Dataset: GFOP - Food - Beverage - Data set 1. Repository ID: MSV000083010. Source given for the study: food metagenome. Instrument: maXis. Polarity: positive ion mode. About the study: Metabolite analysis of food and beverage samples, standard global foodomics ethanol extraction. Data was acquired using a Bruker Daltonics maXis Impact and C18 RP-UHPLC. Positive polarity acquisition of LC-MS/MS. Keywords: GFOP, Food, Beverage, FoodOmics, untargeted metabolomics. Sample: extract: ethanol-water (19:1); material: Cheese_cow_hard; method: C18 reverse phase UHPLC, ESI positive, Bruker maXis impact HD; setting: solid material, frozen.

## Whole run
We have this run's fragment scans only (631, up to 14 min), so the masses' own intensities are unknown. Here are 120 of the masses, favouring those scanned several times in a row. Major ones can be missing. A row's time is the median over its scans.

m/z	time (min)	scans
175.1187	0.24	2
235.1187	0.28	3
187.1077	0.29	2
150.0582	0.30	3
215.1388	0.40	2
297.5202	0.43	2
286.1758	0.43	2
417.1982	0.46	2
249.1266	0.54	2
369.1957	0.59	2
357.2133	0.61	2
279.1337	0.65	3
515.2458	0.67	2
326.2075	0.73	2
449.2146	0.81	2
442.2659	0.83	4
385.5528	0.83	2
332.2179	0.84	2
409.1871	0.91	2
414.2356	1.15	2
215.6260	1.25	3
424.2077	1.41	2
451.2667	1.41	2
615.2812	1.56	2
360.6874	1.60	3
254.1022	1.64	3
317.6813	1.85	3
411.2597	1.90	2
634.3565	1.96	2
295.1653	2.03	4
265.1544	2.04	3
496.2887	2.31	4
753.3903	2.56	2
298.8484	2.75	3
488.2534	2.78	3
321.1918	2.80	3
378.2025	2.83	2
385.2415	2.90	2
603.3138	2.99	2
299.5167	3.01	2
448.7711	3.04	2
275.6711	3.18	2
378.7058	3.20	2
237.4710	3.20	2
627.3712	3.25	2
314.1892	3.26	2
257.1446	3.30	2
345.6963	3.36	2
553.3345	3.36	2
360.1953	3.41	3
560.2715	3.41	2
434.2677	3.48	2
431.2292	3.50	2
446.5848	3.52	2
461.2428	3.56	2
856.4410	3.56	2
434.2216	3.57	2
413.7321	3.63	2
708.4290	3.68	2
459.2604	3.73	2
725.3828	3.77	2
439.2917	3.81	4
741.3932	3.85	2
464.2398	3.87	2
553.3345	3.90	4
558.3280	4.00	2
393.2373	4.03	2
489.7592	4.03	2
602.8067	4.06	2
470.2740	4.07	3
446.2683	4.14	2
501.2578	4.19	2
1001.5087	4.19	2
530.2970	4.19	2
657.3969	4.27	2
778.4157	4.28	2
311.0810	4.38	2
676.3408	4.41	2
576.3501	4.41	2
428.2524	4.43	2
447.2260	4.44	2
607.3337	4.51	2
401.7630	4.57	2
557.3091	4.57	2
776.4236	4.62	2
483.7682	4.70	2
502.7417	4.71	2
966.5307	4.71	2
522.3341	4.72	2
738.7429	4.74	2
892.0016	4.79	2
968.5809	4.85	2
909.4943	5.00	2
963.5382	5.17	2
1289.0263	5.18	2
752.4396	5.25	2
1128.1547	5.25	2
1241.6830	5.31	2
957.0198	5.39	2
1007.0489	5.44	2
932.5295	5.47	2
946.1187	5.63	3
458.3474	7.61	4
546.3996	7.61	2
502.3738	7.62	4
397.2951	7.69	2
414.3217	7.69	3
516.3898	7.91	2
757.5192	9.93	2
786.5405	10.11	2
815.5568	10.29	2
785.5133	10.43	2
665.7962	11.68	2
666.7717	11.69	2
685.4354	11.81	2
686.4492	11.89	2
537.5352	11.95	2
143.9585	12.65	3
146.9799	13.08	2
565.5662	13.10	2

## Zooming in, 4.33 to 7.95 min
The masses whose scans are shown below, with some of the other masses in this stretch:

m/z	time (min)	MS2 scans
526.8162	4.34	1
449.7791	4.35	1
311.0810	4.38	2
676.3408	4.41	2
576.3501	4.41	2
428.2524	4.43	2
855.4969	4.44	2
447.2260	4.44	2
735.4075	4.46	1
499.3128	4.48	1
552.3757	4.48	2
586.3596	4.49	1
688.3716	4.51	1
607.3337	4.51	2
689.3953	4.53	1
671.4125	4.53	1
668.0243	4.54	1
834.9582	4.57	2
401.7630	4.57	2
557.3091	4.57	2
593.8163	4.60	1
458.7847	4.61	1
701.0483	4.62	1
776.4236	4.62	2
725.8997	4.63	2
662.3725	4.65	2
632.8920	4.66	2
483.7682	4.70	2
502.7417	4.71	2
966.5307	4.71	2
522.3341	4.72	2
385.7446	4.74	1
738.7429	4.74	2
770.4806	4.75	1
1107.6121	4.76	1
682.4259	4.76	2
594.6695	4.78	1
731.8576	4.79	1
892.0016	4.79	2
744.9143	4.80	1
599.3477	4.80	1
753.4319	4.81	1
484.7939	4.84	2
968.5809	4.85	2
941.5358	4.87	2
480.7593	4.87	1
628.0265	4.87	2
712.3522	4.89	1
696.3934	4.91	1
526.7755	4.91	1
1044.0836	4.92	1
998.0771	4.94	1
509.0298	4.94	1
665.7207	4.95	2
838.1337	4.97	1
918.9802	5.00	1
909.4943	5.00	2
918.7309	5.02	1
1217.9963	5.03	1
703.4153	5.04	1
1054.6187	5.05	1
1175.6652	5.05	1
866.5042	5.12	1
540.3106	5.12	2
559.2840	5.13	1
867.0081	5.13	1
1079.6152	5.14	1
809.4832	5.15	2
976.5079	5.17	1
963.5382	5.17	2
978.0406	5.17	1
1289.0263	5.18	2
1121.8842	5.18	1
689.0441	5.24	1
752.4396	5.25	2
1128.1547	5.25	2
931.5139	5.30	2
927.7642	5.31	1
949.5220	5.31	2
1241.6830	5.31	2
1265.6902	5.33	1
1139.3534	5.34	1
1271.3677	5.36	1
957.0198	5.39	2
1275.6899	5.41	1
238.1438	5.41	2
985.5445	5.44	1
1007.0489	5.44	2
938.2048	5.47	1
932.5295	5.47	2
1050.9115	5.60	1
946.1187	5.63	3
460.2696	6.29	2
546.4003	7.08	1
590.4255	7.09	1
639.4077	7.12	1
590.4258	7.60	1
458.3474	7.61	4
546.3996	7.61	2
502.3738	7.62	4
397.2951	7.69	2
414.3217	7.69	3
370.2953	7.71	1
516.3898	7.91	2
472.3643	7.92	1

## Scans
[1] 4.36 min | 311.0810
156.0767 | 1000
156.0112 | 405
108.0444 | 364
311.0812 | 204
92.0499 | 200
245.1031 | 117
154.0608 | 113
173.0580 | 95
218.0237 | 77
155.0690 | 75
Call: [M+H]+ of C12H14N4O4S, probably Sulfadimethoxine, COc1cc(NS(=O)(=O)c2ccc(N)cc2)nc(OC)n1. Class: Benzene and substituted derivatives.
Candidates for C12H14N4O4S [M+H]+, with the chance of each:
- Sulfadimethoxine, COc1cc(NS(=O)(=O)c2ccc(N)cc2)nc(OC)n1 79%
- sulphamoprine, COc1cc(OC)nc(NS(=O)(=O)c2ccc(N)cc2)n1 9%
- Sulfadoxine, COc1ncnc(NS(=O)(=O)c2ccc(N)cc2)c1OC 5%
- something else 7%
Peak formulas, by exact mass:
- 311.0812 = C12H15N4O4S+ (precursor)
- 245.1031 = C12H13N4O2+
- 218.0237 = C6H8N3O4S+ (*S(=O)(=O)Nc1cc(OC)nc(OC)n1)
- 156.0767 = C6H10N3O2+ (*Nc1cc(OC)nc(OC)n1)
- 156.0112 = C6H6NO2S+ (*S(=O)(=O)c1ccc(N)cc1)
- 154.0608 = C6H8N3O2+ (*Nc1cc(OC)nc(OC)n1)
- 108.0444 = C6H6NO+
- 92.0499 = C6H6N+ (*c1ccc(N)cc1)

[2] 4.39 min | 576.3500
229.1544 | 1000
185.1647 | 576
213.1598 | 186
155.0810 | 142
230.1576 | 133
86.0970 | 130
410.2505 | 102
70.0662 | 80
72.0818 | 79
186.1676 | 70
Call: Ion formula probably C28H46N7O6+. The call may need more than this one scan.
Peak formulas, by exact mass:
- 410.2505 = C18H32N7O4+
- 229.1544 = C11H21N2O3+
- 213.1598 = C11H21N2O2+
- 185.1647 = C10H21N2O+
- 155.0810 = C7H11N2O2+
- 86.0970 = C5H12N+

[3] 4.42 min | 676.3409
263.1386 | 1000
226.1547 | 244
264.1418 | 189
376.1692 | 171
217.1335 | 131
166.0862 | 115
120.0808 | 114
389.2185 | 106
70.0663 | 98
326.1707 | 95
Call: Small ions: 120.0808 C8H10N+.

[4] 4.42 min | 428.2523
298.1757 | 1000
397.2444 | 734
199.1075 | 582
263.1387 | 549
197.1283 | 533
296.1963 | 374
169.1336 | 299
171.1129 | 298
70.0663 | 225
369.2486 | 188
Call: Small ions: 171.1129 C8H15N2O2+, 169.1336 C9H17N2O+.

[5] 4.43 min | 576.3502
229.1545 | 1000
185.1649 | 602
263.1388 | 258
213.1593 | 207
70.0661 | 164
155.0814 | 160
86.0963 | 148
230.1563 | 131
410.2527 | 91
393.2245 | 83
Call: Ion formula probably C28H46N7O6+. The call may need more than this one scan.
Peak formulas, by exact mass:
- 410.2527 = C22H36NO6+
- 393.2245 = C18H29N6O4+
- 263.1388 = C14H19N2O3+
- 229.1545 = C11H21N2O3+
- 213.1593 = C11H21N2O2+
- 185.1649 = C10H21N2O+
- 155.0814 = C7H11N2O2+
- 86.0963 = C5H12N+
- 70.0661 = C4H8N+

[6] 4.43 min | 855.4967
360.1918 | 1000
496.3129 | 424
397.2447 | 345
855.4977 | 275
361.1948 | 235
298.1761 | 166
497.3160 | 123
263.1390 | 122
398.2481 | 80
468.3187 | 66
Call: Tentatively CC(C)C(NC(=O)C(NC(=O)C1CCCN1C(=O)C(N)C(C)O)C(C)C)C(=O)NC(C(=O)N1CCCC1C(=O)N1CCCC1C(=O)NC(Cc1ccccc1)C(=O)O)C(C)C or a related isomer (C43H66N8O10, [M+H]+). Class: Polypeptides.
Peak formulas, by exact mass:
- 855.4977 = C43H67N8O10+ (precursor)
- 468.3187 = C23H42N5O5+
- 298.1761 = C14H24N3O4+
- 263.1390 = C14H19N2O3+

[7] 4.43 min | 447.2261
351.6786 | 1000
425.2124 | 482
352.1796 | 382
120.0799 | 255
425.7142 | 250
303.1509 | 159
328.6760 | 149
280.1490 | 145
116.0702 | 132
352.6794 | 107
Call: Small ions: 116.0702 C5H10NO2+.

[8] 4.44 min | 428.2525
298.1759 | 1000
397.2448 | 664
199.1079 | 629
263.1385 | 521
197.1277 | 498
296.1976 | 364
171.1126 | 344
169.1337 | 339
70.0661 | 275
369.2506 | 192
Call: Small ions: 171.1126 C8H15N2O2+, 169.1337 C9H17N2O+.

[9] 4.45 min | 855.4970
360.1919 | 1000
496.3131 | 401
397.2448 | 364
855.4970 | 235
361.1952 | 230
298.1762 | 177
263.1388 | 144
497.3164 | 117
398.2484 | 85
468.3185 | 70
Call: Tentatively CC(C)C(NC(=O)C(NC(=O)C1CCCN1C(=O)C(N)C(C)O)C(C)C)C(=O)NC(C(=O)N1CCCC1C(=O)N1CCCC1C(=O)NC(Cc1ccccc1)C(=O)O)C(C)C or a related isomer (C43H66N8O10, [M+H]+). Class: Polypeptides.
Peak formulas, by exact mass:
- 855.4970 = C43H67N8O10+ (precursor)
- 298.1762 = C14H24N3O4+
- 263.1388 = C14H19N2O3+

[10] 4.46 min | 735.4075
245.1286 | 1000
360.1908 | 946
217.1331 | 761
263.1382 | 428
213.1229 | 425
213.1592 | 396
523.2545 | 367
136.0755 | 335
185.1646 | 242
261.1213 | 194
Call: Tentatively CC(C)CC(N)C(=O)NC(C(=O)NC(Cc1ccc(O)cc1)C(=O)N1CCCC1C(=O)NC(Cc1ccccc1)C(=O)N1CCCC1C(=O)O)C(C)C or a related isomer (C39H54N6O8, [M+H]+).
Candidates for C39H54N6O8 [M+H]+, with the chance of each:
- CC(C)CC(N)C(=O)NC(C(=O)NC(Cc1ccc(O)cc1)C(=O)N1CCCC1C(=O)NC(Cc1ccccc1)C(=O)N1CCCC1C(=O)O)C(C)C 38%
- CCC(C)C(NC(=O)C(N)C(C)C)C(=O)NC(Cc1ccc(O)cc1)C(=O)N1CCCC1C(=O)NC(Cc1ccccc1)C(=O)N1CCCC1C(=O)O (in silico) 3%
- something else 59%
Peak formulas, by exact mass:
- 523.2545 = C28H35N4O6+
- 360.1908 = C19H26N3O4+
- 263.1382 = C14H19N2O3+
- 245.1286 = C14H17N2O2+
- 217.1331 = C13H17N2O+
- 213.1592 = C11H21N2O2+
- 213.1229 = C10H17N2O3+
- 185.1646 = C10H21N2O+
- 136.0755 = C8H10NO+

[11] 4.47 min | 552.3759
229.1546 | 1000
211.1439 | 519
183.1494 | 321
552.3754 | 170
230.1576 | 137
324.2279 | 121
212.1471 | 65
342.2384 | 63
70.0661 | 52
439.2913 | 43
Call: Ion C28H50N5O6+, likely [M+H]+ of C28H49N5O6; structure open.
Candidates for C28H49N5O6 [M+H]+, with the chance of each:
- CC(C)CC(N)C(=O)N1CCCC1C(=O)NC(CC(C)C)C(=O)N1CCCC1C(=O)NC(CC(C)C)C(=O)O 33%
- CCC(C)C(N)C(=O)N1CCCC1C(=O)NC(C(=O)N1CCCC1C(=O)NC(C(=O)O)C(C)CC)C(C)CC (in silico) 10%
- something else 57%
Peak formulas, by exact mass:
- 552.3754 = C28H50N5O6+ (precursor)
- 439.2913 = C22H39N4O5+
- 342.2384 = C17H32N3O4+
- 324.2279 = C17H30N3O3+
- 229.1546 = C11H21N2O3+
- 211.1439 = C11H19N2O2+
- 183.1494 = C10H19N2O+
- 70.0661 = C4H8N+

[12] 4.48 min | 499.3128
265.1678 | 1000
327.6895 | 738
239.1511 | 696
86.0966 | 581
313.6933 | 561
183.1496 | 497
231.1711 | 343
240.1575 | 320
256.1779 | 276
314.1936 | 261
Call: Small ions: 86.0966 C5H12N+.

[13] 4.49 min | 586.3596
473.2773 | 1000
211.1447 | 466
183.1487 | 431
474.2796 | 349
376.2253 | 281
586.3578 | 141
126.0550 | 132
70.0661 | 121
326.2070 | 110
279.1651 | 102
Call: Tentatively CC(C)CC(N)C(=O)NC(CC(C)C)C(=O)N1CCCC1C(=O)N1CCCC1C(=O)NC(Cc1ccccc1)C(=O)O or a related isomer (C31H47N5O6, [M+H]+). Class: Polypeptides.
Peak formulas, by exact mass:
- 586.3578 = C31H48N5O6+ (precursor)
- 326.2070 = C16H28N3O4+
- 211.1447 = C11H19N2O2+
- 183.1487 = C10H19N2O+
- 126.0550 = C6H8NO2+
- 70.0661 = C4H8N+

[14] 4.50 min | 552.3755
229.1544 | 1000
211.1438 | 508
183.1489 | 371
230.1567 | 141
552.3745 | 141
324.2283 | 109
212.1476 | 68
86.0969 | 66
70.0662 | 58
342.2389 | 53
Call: Ion C28H50N5O6+, likely [M+H]+ of C28H49N5O6; structure open.
Candidates for C28H49N5O6 [M+H]+, with the chance of each:
- CC(C)CC(N)C(=O)N1CCCC1C(=O)NC(CC(C)C)C(=O)N1CCCC1C(=O)NC(CC(C)C)C(=O)O 33%
- CCC(C)C(N)C(=O)N1CCCC1C(=O)NC(C(=O)N1CCCC1C(=O)NC(C(=O)O)C(C)CC)C(C)CC (in silico) 10%
- something else 57%
Peak formulas, by exact mass:
- 552.3745 = C28H50N5O6+ (precursor)
- 342.2389 = C17H32N3O4+
- 324.2283 = C17H30N3O3+
- 229.1544 = C11H21N2O3+
- 211.1438 = C11H19N2O2+
- 183.1489 = C10H19N2O+
- 86.0969 = C5H12N+

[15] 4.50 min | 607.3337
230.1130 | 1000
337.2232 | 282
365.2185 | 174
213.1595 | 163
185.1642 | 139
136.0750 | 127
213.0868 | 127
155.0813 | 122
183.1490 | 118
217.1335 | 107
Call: Small ions: 155.0813 C7H11N2O2+. Candidate ion formulas, none certain: C30H47N4O9+ 0.10.

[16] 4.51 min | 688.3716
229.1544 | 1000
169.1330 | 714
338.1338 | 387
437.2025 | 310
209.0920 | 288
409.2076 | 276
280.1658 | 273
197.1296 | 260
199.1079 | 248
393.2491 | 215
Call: Not annotated.

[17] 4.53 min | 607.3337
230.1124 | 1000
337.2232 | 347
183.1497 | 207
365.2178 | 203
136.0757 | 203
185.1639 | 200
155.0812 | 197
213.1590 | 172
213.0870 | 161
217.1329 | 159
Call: Small ions: 155.0812 C7H11N2O2+, 136.0757 C8H10NO+.

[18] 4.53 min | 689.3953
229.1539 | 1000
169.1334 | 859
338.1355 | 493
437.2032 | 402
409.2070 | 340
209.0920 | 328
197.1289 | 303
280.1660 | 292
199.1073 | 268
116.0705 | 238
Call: Small ions: 169.1334 C9H17N2O+, 116.0705 C5H10NO2+.

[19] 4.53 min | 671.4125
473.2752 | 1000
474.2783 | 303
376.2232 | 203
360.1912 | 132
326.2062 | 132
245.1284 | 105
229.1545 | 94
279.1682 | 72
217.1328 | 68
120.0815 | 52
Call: Tentatively CC(C)CC(NC(=O)C(Cc1ccccc1)NC(=O)C1CCCN1C(=O)C1CCCN1C(=O)C(NC(=O)C(N)C(C)C)C(C)C)C(=O)O or a related isomer (C35H54N6O7, [M+H]+).
Peak formulas, by exact mass:
- 473.2752 = C25H37N4O5+
- 376.2232 = C20H30N3O4+
- 360.1912 = C19H26N3O4+
- 245.1284 = C14H17N2O2+
- 229.1545 = C11H21N2O3+
- 217.1328 = C13H17N2O+
- 120.0815 = C8H10N+

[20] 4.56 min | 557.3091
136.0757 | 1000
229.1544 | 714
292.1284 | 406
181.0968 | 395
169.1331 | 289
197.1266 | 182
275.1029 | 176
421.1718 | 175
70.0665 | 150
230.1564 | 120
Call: Small ions: 136.0757 C8H10NO+.

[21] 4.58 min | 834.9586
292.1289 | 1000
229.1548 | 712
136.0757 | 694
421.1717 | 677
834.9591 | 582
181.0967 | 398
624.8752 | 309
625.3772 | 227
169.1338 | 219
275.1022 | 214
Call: Small ions: 169.1338 C9H17N2O+, 136.0757 C8H10NO+.

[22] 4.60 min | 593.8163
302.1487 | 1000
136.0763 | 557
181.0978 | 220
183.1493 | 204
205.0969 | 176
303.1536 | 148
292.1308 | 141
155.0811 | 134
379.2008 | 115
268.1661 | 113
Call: Small ions: 155.0811 C7H11N2O2+, 136.0763 C8H10NO+.

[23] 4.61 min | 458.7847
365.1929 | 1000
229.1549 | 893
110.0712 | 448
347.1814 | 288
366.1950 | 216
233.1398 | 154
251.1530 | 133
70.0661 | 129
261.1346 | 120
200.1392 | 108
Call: Small ions: 110.0712 C5H8N3+.

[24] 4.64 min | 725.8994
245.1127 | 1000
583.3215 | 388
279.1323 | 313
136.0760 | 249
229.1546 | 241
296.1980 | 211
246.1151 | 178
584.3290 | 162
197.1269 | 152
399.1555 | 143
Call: Small ions: 136.0760 C8H10NO+.

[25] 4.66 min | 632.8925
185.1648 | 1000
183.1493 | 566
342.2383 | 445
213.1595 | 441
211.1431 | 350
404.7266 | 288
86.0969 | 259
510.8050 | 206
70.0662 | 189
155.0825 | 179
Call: Small ions: 86.0969 C5H12N+.

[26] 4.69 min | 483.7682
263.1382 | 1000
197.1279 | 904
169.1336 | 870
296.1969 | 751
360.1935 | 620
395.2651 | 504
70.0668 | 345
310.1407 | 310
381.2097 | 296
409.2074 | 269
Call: Small ions: 169.1336 C9H17N2O+.

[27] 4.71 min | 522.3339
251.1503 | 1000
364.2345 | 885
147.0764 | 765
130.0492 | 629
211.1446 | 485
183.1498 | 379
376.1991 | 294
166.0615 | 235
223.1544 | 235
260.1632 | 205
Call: Small ions: 147.0764 C5H11N2O3+.

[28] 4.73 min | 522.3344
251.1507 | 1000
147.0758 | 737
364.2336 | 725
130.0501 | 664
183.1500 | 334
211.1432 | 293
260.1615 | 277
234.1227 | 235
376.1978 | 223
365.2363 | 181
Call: Small ions: 147.0758 C5H11N2O3+, 130.0501 C5H8NO3+.

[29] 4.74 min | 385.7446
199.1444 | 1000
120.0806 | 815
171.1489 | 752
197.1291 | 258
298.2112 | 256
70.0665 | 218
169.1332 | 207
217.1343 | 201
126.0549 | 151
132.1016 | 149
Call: Small ions: 171.1489 C9H19N2O+, 169.1332 C9H17N2O+, 132.1016 C6H14NO2+, 126.0549 C6H8NO2+, 120.0806 C8H10N+.

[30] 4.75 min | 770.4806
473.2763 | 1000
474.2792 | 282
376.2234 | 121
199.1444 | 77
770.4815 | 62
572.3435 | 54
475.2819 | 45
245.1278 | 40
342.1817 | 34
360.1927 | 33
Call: Ion C40H64N7O8+, likely [M+H]+ of C40H63N7O8; structure open.
Candidates for C40H63N7O8 [M+H]+, with the chance of each:
- CC(C)CC(NC(=O)C(Cc1ccccc1)NC(=O)C1CCCN1C(=O)C1CCCN1C(=O)C(NC(=O)C(NC(=O)C(N)C(C)C)C(C)C)C(C)C)C(=O)O (in silico) 15%
- something else 85%
Peak formulas, by exact mass:
- 770.4815 = C40H64N7O8+ (precursor)
- 572.3435 = C30H46N5O6+
- 473.2763 = C25H37N4O5+
- 245.1278 = C14H17N2O2+
- 199.1444 = C10H19N2O2+

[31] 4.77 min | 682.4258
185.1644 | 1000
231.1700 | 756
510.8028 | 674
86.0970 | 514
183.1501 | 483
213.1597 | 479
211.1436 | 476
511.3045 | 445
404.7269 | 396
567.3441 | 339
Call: Small ions: 86.0970 C5H12N+.

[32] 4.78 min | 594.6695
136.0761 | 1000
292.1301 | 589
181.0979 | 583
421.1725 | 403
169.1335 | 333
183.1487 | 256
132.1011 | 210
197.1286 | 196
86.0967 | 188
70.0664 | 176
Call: Small ions: 169.1335 C9H17N2O+, 136.0761 C8H10NO+, 86.0967 C5H12N+.

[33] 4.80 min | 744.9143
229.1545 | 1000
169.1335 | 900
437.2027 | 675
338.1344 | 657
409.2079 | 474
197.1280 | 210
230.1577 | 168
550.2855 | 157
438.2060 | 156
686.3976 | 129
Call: Small ions: 169.1335 C9H17N2O+.

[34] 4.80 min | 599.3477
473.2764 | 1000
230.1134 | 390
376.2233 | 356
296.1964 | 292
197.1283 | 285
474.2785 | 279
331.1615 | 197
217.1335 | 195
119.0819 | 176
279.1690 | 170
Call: Small ions: 119.0819 C4H11N2O2+.

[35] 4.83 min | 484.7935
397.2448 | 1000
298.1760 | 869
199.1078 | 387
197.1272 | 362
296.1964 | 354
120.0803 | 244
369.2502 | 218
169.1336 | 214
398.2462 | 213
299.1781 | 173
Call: Small ions: 169.1336 C9H17N2O+, 120.0803 C8H10N+.

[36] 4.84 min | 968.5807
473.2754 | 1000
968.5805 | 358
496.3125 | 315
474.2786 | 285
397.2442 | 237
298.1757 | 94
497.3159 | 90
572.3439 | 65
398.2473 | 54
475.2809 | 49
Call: Tentatively CC(C)CC(NC(=O)C(Cc1ccccc1)NC(=O)C1CCCN1C(=O)C1CCCN1C(=O)C(NC(=O)C(NC(=O)C(NC(=O)C1CCCN1C(=O)C(N)C(C)O)C(C)C)C(C)C)C(C)C)C(=O)O or a related isomer (C49H77N9O11, [M+H]+).
Candidates for C49H77N9O11 [M+H]+, with the chance of each:
- CC(C)CC(NC(=O)C(Cc1ccccc1)NC(=O)C1CCCN1C(=O)C1CCCN1C(=O)C(NC(=O)C(NC(=O)C(NC(=O)C1CCCN1C(=O)C(N)C(C)O)C(C)C)C(C)C)C(C)C)C(=O)O 38%
- something else 62%
Peak formulas, by exact mass:
- 968.5805 = C49H78N9O11+ (precursor)
- 298.1757 = C14H24N3O4+

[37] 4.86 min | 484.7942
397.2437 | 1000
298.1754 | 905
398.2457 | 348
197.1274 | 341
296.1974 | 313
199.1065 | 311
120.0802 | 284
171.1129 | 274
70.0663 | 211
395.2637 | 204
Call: Small ions: 171.1129 C8H15N2O2+, 120.0802 C8H10N+.

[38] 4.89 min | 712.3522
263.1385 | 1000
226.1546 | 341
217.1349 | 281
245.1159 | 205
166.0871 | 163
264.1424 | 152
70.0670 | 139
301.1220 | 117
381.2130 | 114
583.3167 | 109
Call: Ion C38H44F2N9O3+; neutral C38H43F2N9O3, RDBE 21; structure open.
Peak formulas, by exact mass:
- 226.1546 = C11H20N3O2+
- 217.1349 = C10H18FN2O2+

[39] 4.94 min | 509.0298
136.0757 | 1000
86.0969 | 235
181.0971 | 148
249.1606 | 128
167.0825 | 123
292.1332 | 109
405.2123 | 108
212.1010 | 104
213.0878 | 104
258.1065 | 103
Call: Small ions: 136.0757 C8H10NO+, 86.0969 C5H12N+.

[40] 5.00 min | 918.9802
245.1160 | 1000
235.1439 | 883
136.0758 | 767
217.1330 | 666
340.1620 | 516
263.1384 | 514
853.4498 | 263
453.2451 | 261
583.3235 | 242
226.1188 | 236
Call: Small ions: 136.0758 C8H10NO+.

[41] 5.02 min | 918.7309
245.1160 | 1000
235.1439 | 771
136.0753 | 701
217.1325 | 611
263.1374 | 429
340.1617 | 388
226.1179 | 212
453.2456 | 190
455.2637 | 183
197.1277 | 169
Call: Small ions: 136.0753 C8H10NO+.

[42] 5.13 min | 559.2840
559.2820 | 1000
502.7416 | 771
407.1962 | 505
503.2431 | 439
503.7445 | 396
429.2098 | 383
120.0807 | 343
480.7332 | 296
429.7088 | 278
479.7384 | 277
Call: Small ions: 120.0807 C8H10N+.

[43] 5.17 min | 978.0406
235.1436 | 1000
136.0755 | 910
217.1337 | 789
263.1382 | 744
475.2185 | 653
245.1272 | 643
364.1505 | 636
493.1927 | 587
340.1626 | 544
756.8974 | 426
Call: Small ions: 136.0755 C8H10NO+.

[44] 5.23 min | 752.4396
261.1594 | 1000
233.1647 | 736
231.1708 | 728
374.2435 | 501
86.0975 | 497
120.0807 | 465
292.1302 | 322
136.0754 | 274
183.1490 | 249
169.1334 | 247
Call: Ion C42H55FN9O3+; neutral C42H54FN9O3, RDBE 20; structure open.
Peak formulas, by exact mass:
- 292.1302 = C15H14N7+
- 261.1594 = C15H21N2O2+
- 233.1647 = C14H21N2O+
- 231.1708 = C11H23N2O3+
- 183.1490 = C10H19N2O+
- 169.1334 = C9H17N2O+
- 136.0754 = C8H10NO+
- 120.0807 = C8H10N+

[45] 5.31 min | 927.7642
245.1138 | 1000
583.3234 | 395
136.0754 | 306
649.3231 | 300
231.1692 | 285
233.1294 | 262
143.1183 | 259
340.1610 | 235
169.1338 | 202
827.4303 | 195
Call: Small ions: 169.1338 C9H17N2O+, 143.1183 C7H15N2O+, 136.0754 C8H10NO+.

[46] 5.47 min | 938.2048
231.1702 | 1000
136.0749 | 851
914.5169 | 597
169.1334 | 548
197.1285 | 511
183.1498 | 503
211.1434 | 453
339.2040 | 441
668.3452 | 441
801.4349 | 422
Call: Small ions: 169.1334 C9H17N2O+.

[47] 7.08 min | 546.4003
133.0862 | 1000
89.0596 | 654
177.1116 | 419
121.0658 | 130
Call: Ion formula probably C29H56NO8+.
Candidates for C29H52O8 [M+NH4]+, with the chance of each:
- CCCCCCCCCc1ccc(OCCOCCOCCOCCOCCOCCOCCO)cc1 18%
- something else 82%

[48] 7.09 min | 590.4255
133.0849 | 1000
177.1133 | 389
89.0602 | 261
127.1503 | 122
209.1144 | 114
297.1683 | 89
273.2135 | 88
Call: Ion formula probably C31H60NO9+. This scan alone may not settle the call.

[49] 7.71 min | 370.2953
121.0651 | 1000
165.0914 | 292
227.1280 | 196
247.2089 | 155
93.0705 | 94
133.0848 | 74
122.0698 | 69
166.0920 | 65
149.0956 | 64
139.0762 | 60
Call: Ion C21H40NO4+, likely [M+NH4]+ of C21H36O4; structure open.
Candidates for C21H36O4 [M+NH4]+, with the chance of each:
- CCCCCCC(C)(C)c1ccc(OCCOCCOCCO)cc1 29%
- something else 71%
Peak formulas, by exact mass:
- 227.1280 = C12H19O4+
- 165.0914 = C10H13O2+
- 149.0956 = C10H13O+
- 139.0762 = C8H11O2+
- 121.0651 = C8H9O+
- 93.0705 = C7H9+

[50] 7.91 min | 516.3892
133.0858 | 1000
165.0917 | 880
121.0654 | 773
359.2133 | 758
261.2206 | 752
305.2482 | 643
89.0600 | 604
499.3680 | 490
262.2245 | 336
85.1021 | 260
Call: Tentatively CCCCCCCCCCc1ccc(OCCOCCOCCOCCOCCOCCO)cc1 or a related isomer (C28H50O7, [M+NH4]+).
Candidates for C28H50O7 [M+NH4]+, with the chance of each:
- CCCCCCCCCCc1ccc(OCCOCCOCCOCCOCCOCCO)cc1 30%
- CCCCCCCC(C)(C)c1ccc(OCCOCCOCCOCCOCCOCCO)cc1 (in silico) 3%
- something else 67%
Peak formulas, by exact mass:
- 261.2206 = C18H29O+
- 165.0917 = C10H13O2+
- 121.0654 = C8H9O+
- 85.1021 = C6H13+

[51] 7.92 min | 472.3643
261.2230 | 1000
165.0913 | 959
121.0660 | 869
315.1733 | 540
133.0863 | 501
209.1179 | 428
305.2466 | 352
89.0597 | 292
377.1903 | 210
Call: Small ions: 165.0913 C10H13O2+, 133.0863 C6H13O3+, 89.0597 C4H9O2+.

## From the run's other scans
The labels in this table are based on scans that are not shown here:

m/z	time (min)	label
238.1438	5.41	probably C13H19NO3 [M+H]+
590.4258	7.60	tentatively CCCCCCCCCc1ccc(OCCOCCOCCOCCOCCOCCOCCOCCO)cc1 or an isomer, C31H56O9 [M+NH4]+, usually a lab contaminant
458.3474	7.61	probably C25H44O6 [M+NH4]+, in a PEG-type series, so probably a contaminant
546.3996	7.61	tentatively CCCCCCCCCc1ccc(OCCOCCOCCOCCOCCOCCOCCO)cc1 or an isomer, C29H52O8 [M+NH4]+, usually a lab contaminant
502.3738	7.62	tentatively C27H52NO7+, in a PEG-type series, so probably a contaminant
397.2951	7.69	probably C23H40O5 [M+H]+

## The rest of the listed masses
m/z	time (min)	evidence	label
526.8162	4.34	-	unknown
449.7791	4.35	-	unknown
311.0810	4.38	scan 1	likely Sulfadimethoxine, C12H14N4O4S [M+H]+, often an added standard
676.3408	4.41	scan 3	unknown
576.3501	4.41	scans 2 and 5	tentatively C28H46N7O6+
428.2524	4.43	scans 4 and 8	unknown
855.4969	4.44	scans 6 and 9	tentatively CC(C)C(NC(=O)C(NC(=O)C1CCCN1C(=O)C(N)C(C)O)C(C)C)C(=O)NC(C(=O)N1CCCC1C(=O)N1CCCC1C(=O)NC(Cc1ccccc1)C(=O)O)C(C)C or an isomer, C43H66N8O10 [M+H]+
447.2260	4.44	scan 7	unknown
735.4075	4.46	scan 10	tentatively CC(C)CC(N)C(=O)NC(C(=O)NC(Cc1ccc(O)cc1)C(=O)N1CCCC1C(=O)NC(Cc1ccccc1)C(=O)N1CCCC1C(=O)O)C(C)C or an isomer, C39H54N6O8 [M+H]+
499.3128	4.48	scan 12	unknown
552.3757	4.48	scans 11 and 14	probably C28H49N5O6 [M+H]+
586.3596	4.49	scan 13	tentatively CC(C)CC(N)C(=O)NC(CC(C)C)C(=O)N1CCCC1C(=O)N1CCCC1C(=O)NC(Cc1ccccc1)C(=O)O or an isomer, C31H47N5O6 [M+H]+
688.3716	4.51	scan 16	unknown
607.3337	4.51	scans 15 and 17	unknown
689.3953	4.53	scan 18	unknown
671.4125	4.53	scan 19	tentatively CC(C)CC(NC(=O)C(Cc1ccccc1)NC(=O)C1CCCN1C(=O)C1CCCN1C(=O)C(NC(=O)C(N)C(C)C)C(C)C)C(=O)O or an isomer, C35H54N6O7 [M+H]+
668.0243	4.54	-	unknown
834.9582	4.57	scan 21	unknown
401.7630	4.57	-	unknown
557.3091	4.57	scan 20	unknown
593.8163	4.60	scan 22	unknown
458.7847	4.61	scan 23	unknown
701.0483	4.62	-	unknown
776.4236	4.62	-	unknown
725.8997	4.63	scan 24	unknown
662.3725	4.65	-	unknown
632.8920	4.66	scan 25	unknown
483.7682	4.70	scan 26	unknown
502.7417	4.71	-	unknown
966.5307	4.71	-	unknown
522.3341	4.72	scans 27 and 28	unknown
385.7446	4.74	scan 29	unknown
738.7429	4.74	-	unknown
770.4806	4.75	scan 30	probably C40H63N7O8 [M+H]+
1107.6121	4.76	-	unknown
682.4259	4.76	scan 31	unknown
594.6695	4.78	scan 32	unknown
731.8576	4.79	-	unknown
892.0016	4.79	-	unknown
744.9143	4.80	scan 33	unknown
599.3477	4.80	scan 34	unknown
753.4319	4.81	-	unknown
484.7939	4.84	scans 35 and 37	unknown
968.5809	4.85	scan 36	tentatively CC(C)CC(NC(=O)C(Cc1ccccc1)NC(=O)C1CCCN1C(=O)C1CCCN1C(=O)C(NC(=O)C(NC(=O)C(NC(=O)C1CCCN1C(=O)C(N)C(C)O)C(C)C)C(C)C)C(C)C)C(=O)O or an isomer, C49H77N9O11 [M+H]+
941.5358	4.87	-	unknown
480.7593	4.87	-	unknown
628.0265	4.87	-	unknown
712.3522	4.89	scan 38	C38H44F2N9O3+
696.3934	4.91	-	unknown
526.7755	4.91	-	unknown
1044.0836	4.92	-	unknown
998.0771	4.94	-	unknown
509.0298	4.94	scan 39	unknown
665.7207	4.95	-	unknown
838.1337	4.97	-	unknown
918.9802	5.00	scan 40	unknown
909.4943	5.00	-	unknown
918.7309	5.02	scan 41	unknown
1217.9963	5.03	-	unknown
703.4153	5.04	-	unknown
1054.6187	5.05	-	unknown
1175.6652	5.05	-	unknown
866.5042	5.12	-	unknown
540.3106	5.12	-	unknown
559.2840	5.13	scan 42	unknown
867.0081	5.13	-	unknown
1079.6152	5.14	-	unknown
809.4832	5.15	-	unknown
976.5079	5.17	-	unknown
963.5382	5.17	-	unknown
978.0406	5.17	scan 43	unknown
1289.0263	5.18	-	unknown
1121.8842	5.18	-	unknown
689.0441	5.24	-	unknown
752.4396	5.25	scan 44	C42H55FN9O3+
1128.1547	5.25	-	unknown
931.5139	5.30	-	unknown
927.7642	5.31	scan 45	unknown
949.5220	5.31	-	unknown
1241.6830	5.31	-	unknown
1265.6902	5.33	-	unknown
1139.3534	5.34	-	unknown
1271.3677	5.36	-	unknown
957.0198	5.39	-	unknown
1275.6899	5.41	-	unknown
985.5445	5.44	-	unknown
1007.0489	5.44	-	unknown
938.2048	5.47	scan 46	unknown
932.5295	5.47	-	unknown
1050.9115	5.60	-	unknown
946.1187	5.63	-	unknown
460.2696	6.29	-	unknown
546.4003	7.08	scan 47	tentatively C29H56NO8+
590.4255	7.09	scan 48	tentatively C31H60NO9+
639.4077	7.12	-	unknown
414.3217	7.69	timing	probably [M+NH4]+ of the molecule that gives 397.2951 (C23H40O5)
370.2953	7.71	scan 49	probably C21H36O4 [M+NH4]+, in a PEG-type series, so probably a contaminant
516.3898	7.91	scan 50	tentatively CCCCCCCCCCc1ccc(OCCOCCOCCOCCOCCOCCO)cc1 or an isomer, C28H50O7 [M+NH4]+, usually a lab contaminant
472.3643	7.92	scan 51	unknown

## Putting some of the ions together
- At 7.69 min, 2 masses probably come from one molecule, C23H40O5: 397.2951 [M+H]+ and 414.3217 [M+NH4]+.